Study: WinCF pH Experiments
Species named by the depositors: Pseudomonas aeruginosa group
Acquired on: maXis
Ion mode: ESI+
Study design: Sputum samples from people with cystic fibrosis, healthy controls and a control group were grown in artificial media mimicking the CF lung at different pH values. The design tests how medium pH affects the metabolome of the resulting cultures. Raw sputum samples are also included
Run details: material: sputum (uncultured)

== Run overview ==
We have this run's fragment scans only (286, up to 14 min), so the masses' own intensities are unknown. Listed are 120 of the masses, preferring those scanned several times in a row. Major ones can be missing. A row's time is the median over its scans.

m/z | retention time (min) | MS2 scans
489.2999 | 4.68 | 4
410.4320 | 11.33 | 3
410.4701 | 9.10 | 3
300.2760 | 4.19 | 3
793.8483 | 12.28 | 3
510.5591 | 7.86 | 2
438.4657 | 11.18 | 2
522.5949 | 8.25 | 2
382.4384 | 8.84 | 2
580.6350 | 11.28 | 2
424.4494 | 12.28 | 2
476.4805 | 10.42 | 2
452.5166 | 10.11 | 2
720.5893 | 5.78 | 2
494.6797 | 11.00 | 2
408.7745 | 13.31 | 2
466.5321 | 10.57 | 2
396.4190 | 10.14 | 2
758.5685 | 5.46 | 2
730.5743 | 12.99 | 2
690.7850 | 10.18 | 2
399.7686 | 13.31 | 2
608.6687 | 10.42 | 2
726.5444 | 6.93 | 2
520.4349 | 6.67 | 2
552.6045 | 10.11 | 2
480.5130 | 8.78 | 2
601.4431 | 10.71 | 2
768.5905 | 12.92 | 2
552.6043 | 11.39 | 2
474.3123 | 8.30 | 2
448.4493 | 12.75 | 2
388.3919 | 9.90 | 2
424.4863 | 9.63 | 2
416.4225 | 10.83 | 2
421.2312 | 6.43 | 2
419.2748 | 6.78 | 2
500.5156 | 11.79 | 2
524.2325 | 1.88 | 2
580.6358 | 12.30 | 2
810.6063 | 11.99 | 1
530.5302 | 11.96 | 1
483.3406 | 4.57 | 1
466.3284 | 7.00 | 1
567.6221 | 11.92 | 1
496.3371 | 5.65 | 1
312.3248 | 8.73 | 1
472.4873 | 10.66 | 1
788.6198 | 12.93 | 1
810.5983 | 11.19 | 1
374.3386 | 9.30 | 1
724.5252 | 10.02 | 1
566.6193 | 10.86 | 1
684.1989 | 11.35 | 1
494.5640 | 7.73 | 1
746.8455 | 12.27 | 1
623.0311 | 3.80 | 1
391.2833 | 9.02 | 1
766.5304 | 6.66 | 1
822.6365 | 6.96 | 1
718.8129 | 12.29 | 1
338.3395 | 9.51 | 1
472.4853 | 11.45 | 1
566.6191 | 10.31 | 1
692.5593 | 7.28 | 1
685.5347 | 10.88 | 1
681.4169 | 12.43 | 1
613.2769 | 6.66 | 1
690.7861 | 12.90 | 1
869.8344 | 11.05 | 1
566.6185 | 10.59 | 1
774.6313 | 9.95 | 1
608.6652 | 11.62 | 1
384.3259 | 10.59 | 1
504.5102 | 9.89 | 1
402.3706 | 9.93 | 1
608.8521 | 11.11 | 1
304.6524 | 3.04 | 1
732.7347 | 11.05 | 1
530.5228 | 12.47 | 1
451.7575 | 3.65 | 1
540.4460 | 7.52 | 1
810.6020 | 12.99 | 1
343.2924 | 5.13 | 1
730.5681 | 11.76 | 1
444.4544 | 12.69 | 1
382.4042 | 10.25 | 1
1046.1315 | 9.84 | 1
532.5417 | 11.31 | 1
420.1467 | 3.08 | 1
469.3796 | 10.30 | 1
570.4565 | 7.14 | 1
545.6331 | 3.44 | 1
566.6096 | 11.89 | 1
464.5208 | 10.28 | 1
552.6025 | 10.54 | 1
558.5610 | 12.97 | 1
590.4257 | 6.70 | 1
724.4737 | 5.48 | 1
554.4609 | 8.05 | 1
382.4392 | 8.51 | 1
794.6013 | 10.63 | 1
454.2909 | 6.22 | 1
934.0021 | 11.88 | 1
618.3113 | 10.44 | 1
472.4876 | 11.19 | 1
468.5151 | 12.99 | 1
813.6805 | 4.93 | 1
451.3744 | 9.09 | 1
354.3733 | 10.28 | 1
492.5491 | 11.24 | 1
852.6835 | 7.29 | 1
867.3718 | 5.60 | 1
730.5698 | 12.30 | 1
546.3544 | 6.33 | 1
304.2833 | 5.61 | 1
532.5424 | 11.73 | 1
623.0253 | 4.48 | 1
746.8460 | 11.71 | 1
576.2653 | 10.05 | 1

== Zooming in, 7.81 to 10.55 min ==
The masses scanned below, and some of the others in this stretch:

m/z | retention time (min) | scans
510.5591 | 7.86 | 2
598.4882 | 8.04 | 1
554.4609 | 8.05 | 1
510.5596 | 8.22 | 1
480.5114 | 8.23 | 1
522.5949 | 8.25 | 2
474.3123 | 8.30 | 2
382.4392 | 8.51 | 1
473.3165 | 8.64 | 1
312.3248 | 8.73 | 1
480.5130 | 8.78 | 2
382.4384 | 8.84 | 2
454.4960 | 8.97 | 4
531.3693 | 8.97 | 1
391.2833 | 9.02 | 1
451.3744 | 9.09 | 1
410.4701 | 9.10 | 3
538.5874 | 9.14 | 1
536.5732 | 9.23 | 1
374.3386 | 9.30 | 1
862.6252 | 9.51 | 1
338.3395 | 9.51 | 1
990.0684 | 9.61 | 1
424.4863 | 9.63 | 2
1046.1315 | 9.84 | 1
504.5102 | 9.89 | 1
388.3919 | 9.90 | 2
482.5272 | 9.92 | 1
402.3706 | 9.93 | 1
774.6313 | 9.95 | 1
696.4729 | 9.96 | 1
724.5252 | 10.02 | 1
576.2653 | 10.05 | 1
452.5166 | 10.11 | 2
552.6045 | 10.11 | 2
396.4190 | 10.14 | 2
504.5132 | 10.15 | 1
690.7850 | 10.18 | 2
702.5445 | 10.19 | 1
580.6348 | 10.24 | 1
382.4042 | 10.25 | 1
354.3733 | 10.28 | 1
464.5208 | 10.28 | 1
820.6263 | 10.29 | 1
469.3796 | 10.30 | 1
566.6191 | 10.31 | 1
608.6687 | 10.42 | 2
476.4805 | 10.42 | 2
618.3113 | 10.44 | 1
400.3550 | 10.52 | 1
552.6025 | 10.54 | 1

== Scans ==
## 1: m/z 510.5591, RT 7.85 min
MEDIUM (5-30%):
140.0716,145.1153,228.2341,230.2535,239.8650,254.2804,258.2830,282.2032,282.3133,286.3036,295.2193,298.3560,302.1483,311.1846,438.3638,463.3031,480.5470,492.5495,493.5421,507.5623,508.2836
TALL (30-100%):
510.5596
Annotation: Best ion formula, uncertain: C34H72NO+. A better scan would help confirm this.

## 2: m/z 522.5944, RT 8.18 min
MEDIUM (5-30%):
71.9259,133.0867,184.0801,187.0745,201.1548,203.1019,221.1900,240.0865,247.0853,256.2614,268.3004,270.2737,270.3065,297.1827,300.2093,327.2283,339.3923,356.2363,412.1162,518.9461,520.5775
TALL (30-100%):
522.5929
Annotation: Best ion formula, uncertain: C36H76N+. A better scan would help confirm this. Some main peaks are unassigned, so the spectrum may be mixed.

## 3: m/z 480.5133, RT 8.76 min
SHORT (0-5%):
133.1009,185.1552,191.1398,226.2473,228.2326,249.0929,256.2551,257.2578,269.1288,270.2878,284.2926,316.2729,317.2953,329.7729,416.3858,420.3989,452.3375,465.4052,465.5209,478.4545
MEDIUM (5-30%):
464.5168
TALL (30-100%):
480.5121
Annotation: Best ion formula, uncertain: C32H66NO+.

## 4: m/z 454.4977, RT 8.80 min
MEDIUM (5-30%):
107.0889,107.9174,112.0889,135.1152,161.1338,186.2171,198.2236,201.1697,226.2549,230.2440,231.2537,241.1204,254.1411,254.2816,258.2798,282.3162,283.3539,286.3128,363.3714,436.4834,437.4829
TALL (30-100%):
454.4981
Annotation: Best ion formula, uncertain: C30H64NO+. A better scan would help confirm this.

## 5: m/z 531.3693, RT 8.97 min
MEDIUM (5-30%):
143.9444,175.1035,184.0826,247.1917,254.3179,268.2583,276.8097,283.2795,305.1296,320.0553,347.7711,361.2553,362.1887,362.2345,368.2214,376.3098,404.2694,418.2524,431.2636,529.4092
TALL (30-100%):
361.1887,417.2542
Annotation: Best ion formula, uncertain: C33H47N4O2+. Another ion of the same compound would help confirm this. Confidence 0.67.
Assigned peaks: 417.2542 C27H33N2O2+; 404.2694 C26H34N3O+; 361.1887 C23H25N2O2+; 305.1296 C19H17N2O2+; 247.1917 C14H23N4+

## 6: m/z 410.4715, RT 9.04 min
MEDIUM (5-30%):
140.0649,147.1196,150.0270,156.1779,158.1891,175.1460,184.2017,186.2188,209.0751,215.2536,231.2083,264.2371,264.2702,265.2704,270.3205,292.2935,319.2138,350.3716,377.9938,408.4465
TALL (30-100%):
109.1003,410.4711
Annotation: Best ion formula, uncertain: C28H60N+.

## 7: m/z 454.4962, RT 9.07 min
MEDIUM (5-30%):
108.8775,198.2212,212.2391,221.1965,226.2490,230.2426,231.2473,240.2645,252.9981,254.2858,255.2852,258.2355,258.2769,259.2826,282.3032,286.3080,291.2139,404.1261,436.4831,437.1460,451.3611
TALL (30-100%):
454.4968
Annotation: Best ion formula, uncertain: C30H64NO+. A better scan would help confirm this.

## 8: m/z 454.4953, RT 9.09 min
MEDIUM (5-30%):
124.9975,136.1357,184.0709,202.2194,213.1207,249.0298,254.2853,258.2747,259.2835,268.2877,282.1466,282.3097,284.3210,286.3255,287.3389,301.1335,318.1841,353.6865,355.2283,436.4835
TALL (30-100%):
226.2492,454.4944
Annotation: Best ion formula, uncertain: C30H64NO+. A better scan would help confirm this.

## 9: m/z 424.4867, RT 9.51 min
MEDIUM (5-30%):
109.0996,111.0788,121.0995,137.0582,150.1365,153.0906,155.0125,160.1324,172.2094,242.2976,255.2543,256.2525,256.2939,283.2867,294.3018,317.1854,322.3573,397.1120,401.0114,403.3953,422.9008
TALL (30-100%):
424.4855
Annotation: Best ion formula, uncertain: C29H62N+.

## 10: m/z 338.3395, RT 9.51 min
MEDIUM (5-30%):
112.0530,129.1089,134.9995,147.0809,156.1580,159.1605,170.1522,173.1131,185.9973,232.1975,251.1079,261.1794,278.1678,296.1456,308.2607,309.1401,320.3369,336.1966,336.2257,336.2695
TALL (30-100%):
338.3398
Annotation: Best ion formula, uncertain: C22H44NO+. A better scan would help confirm this.

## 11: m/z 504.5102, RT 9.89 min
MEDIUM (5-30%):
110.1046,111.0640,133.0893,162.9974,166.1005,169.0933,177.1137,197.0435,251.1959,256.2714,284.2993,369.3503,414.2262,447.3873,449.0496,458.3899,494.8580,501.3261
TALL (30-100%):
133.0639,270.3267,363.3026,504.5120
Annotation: Best ion formula, uncertain: C32H67NNaO+. Another ion of the same compound would help confirm this. Some main peaks are unassigned, so the spectrum may be mixed.

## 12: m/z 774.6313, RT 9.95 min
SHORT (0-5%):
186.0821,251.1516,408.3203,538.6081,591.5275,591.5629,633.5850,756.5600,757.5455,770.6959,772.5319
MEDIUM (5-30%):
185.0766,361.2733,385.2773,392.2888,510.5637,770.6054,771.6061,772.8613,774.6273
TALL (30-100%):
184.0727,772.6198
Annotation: No confident formula. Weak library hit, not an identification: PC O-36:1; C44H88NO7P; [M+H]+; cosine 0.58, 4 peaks.

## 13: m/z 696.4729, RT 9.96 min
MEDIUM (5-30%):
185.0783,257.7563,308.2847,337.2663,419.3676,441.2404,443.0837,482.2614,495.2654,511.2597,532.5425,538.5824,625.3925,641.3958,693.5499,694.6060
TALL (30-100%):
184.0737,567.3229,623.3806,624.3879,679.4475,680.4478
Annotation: Best ion formula, uncertain: C37H72KNO6P+. Another ion of the same compound would help confirm this.

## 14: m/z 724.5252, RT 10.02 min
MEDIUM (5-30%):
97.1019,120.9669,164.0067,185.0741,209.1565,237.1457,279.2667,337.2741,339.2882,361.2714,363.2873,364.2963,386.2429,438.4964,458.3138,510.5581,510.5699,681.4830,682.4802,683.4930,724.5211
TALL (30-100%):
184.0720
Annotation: Best ion formula, uncertain: C41H75NO7P+. Confidence 0.57.
Assigned peaks: 724.5211 precursor; 682.4802 C38H69NO7P+ loss of C3H6; 681.4830 C39H70O7P+ loss of C2H5N; 364.2963 C19H43NO3P+; 363.2873 C23H39O3+; 361.2714 C23H37O3+; 339.2882 C21H39O3+; 337.2741 C21H37O3+; 279.2667 C19H35O+; 97.1019 C7H13+

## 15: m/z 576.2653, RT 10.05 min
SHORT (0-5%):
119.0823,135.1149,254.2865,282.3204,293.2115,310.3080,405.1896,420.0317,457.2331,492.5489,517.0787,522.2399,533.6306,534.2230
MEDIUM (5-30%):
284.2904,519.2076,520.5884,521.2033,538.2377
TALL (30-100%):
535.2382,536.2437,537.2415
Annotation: Best ion formula, uncertain: C26H42NO13+. Confidence 0.57.
Assigned peaks: 537.2415 C23H39NO13+•; 535.2382 C24H39O13+ loss of C2H3N; 519.2076 C23H35O13+ loss of C3H7N; 293.2115 C18H29O3+

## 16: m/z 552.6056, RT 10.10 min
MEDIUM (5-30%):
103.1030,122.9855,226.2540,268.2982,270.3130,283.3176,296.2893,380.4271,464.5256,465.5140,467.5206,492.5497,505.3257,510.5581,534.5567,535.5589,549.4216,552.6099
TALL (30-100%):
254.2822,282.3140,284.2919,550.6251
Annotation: Mass differences fit C3H6 to 510.5581. No confident formula. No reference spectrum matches.

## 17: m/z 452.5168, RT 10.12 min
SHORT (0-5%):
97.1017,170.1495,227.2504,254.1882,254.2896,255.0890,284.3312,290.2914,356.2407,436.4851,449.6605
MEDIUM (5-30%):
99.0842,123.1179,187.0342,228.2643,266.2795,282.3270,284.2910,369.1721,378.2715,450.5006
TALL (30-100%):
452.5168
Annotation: Best ion formula, uncertain: C31H66N+. A better scan would help confirm this.

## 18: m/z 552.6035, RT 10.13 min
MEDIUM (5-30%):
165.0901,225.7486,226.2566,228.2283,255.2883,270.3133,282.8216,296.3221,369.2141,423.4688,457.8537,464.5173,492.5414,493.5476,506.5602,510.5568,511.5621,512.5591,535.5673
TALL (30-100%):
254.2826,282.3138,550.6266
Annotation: Mass differences fit C3H6 to 510.5568, C2H6O to 506.5602. No confident formula. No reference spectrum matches.

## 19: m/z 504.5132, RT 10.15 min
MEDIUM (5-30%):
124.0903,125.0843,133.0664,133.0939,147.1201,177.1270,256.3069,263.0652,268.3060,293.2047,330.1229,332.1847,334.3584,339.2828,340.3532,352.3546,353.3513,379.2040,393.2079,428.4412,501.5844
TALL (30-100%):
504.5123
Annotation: Best ion formula, uncertain: C32H67NNaO+. Another ion of the same compound would help confirm this. Some main peaks are unassigned, so the spectrum may be mixed.

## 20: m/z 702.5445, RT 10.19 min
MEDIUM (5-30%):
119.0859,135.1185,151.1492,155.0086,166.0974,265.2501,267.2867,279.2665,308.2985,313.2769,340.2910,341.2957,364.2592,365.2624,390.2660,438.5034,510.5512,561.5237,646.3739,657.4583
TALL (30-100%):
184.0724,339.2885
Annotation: The ion is C39H77NO7P+. Confidence 1.00. Class: Glycerophospholipids.
Assigned peaks: 561.5237 C37H69O3+; 438.5034 C30H64N+; 364.2592 C18H39NO4P+; 339.2885 C21H39O3+; 313.2769 C22H35N+•; 279.2665 C19H35O+; 119.0859 C9H11+

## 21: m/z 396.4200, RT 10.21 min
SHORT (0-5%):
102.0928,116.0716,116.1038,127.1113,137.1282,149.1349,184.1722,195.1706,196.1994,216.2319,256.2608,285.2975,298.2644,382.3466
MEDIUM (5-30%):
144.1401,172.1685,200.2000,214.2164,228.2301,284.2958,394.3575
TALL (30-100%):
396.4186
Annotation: Ion C26H54NO+, likely [M+H]+ of C26H53NO; structure open.

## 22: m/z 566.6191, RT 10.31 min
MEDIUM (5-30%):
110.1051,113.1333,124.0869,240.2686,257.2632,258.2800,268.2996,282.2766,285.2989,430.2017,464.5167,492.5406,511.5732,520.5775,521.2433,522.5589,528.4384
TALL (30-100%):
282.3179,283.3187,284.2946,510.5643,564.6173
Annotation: Mass differences fit C2H6O to 520.5775. By mass alone: 113.1333 C8H17+. No confident formula. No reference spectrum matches.

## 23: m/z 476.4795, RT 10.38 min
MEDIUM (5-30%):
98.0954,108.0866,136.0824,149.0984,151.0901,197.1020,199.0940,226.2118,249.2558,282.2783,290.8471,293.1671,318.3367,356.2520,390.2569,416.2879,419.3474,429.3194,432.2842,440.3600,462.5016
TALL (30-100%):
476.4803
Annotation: Best ion formula, uncertain: C30H63NNaO+. Another ion of the same compound would help confirm this. Some main peaks are unassigned, so the spectrum may be mixed.

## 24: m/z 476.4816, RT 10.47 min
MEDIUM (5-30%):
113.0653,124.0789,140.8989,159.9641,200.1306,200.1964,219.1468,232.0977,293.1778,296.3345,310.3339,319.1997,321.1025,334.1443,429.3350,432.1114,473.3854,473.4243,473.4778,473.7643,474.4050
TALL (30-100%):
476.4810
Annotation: Best ion formula, uncertain: C30H63NNaO+. Another ion of the same compound would help confirm this.

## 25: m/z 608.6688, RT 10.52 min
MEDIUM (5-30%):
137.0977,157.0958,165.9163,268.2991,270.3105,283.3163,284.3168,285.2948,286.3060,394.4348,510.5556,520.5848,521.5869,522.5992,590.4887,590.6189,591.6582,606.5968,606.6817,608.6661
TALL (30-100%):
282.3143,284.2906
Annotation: Best ion formula, uncertain: C41H86NO+. Some main peaks are unassigned, so the spectrum may be mixed.

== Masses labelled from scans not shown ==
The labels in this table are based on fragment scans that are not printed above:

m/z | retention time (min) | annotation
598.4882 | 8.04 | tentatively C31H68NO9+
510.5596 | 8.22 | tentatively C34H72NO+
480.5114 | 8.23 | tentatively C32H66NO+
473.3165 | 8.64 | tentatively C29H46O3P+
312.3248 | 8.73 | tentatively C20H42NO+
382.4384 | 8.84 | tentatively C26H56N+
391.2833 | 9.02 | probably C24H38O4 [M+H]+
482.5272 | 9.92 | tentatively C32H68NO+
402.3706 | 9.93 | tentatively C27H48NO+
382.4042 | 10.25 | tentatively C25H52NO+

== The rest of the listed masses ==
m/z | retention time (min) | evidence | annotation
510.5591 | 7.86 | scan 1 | tentatively C34H72NO+
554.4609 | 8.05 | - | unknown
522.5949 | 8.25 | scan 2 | tentatively C36H76N+ (the spectrum may be mixed)
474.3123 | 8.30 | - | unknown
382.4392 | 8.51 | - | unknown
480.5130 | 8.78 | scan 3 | tentatively C32H66NO+
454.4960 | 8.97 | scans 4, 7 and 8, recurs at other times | tentatively C30H64NO+ (perhaps background, or a peak's tail)
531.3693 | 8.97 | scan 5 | tentatively C33H47N4O2+
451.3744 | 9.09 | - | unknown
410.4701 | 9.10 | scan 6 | tentatively C28H60N+
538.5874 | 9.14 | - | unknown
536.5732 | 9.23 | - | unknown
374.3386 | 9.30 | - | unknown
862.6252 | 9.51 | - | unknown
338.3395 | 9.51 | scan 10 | tentatively C22H44NO+
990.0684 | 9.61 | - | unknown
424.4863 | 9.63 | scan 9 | tentatively C29H62N+
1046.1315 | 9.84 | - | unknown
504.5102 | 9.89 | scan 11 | tentatively C32H67NNaO+ (the spectrum may be mixed)
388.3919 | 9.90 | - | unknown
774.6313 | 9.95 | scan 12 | unknown
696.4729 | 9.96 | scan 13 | tentatively C37H72KNO6P+
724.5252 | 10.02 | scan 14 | tentatively C41H75NO7P+
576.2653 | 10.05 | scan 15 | tentatively C26H42NO13+
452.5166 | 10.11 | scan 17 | tentatively C31H66N+
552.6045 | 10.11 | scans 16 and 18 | unknown
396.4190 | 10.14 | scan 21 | probably C26H53NO [M+H]+
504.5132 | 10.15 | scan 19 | tentatively C32H67NNaO+ (the spectrum may be mixed)
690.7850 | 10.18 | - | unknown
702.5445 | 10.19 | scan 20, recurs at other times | C39H77NO7P+ (perhaps background, or a peak's tail)
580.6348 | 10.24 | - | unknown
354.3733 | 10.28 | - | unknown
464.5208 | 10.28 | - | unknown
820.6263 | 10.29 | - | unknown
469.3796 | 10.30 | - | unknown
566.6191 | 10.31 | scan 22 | unknown
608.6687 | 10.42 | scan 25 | tentatively C41H86NO+ (the spectrum may be mixed)
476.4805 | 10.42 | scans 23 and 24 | tentatively C30H63NNaO+ (the spectrum may be mixed)
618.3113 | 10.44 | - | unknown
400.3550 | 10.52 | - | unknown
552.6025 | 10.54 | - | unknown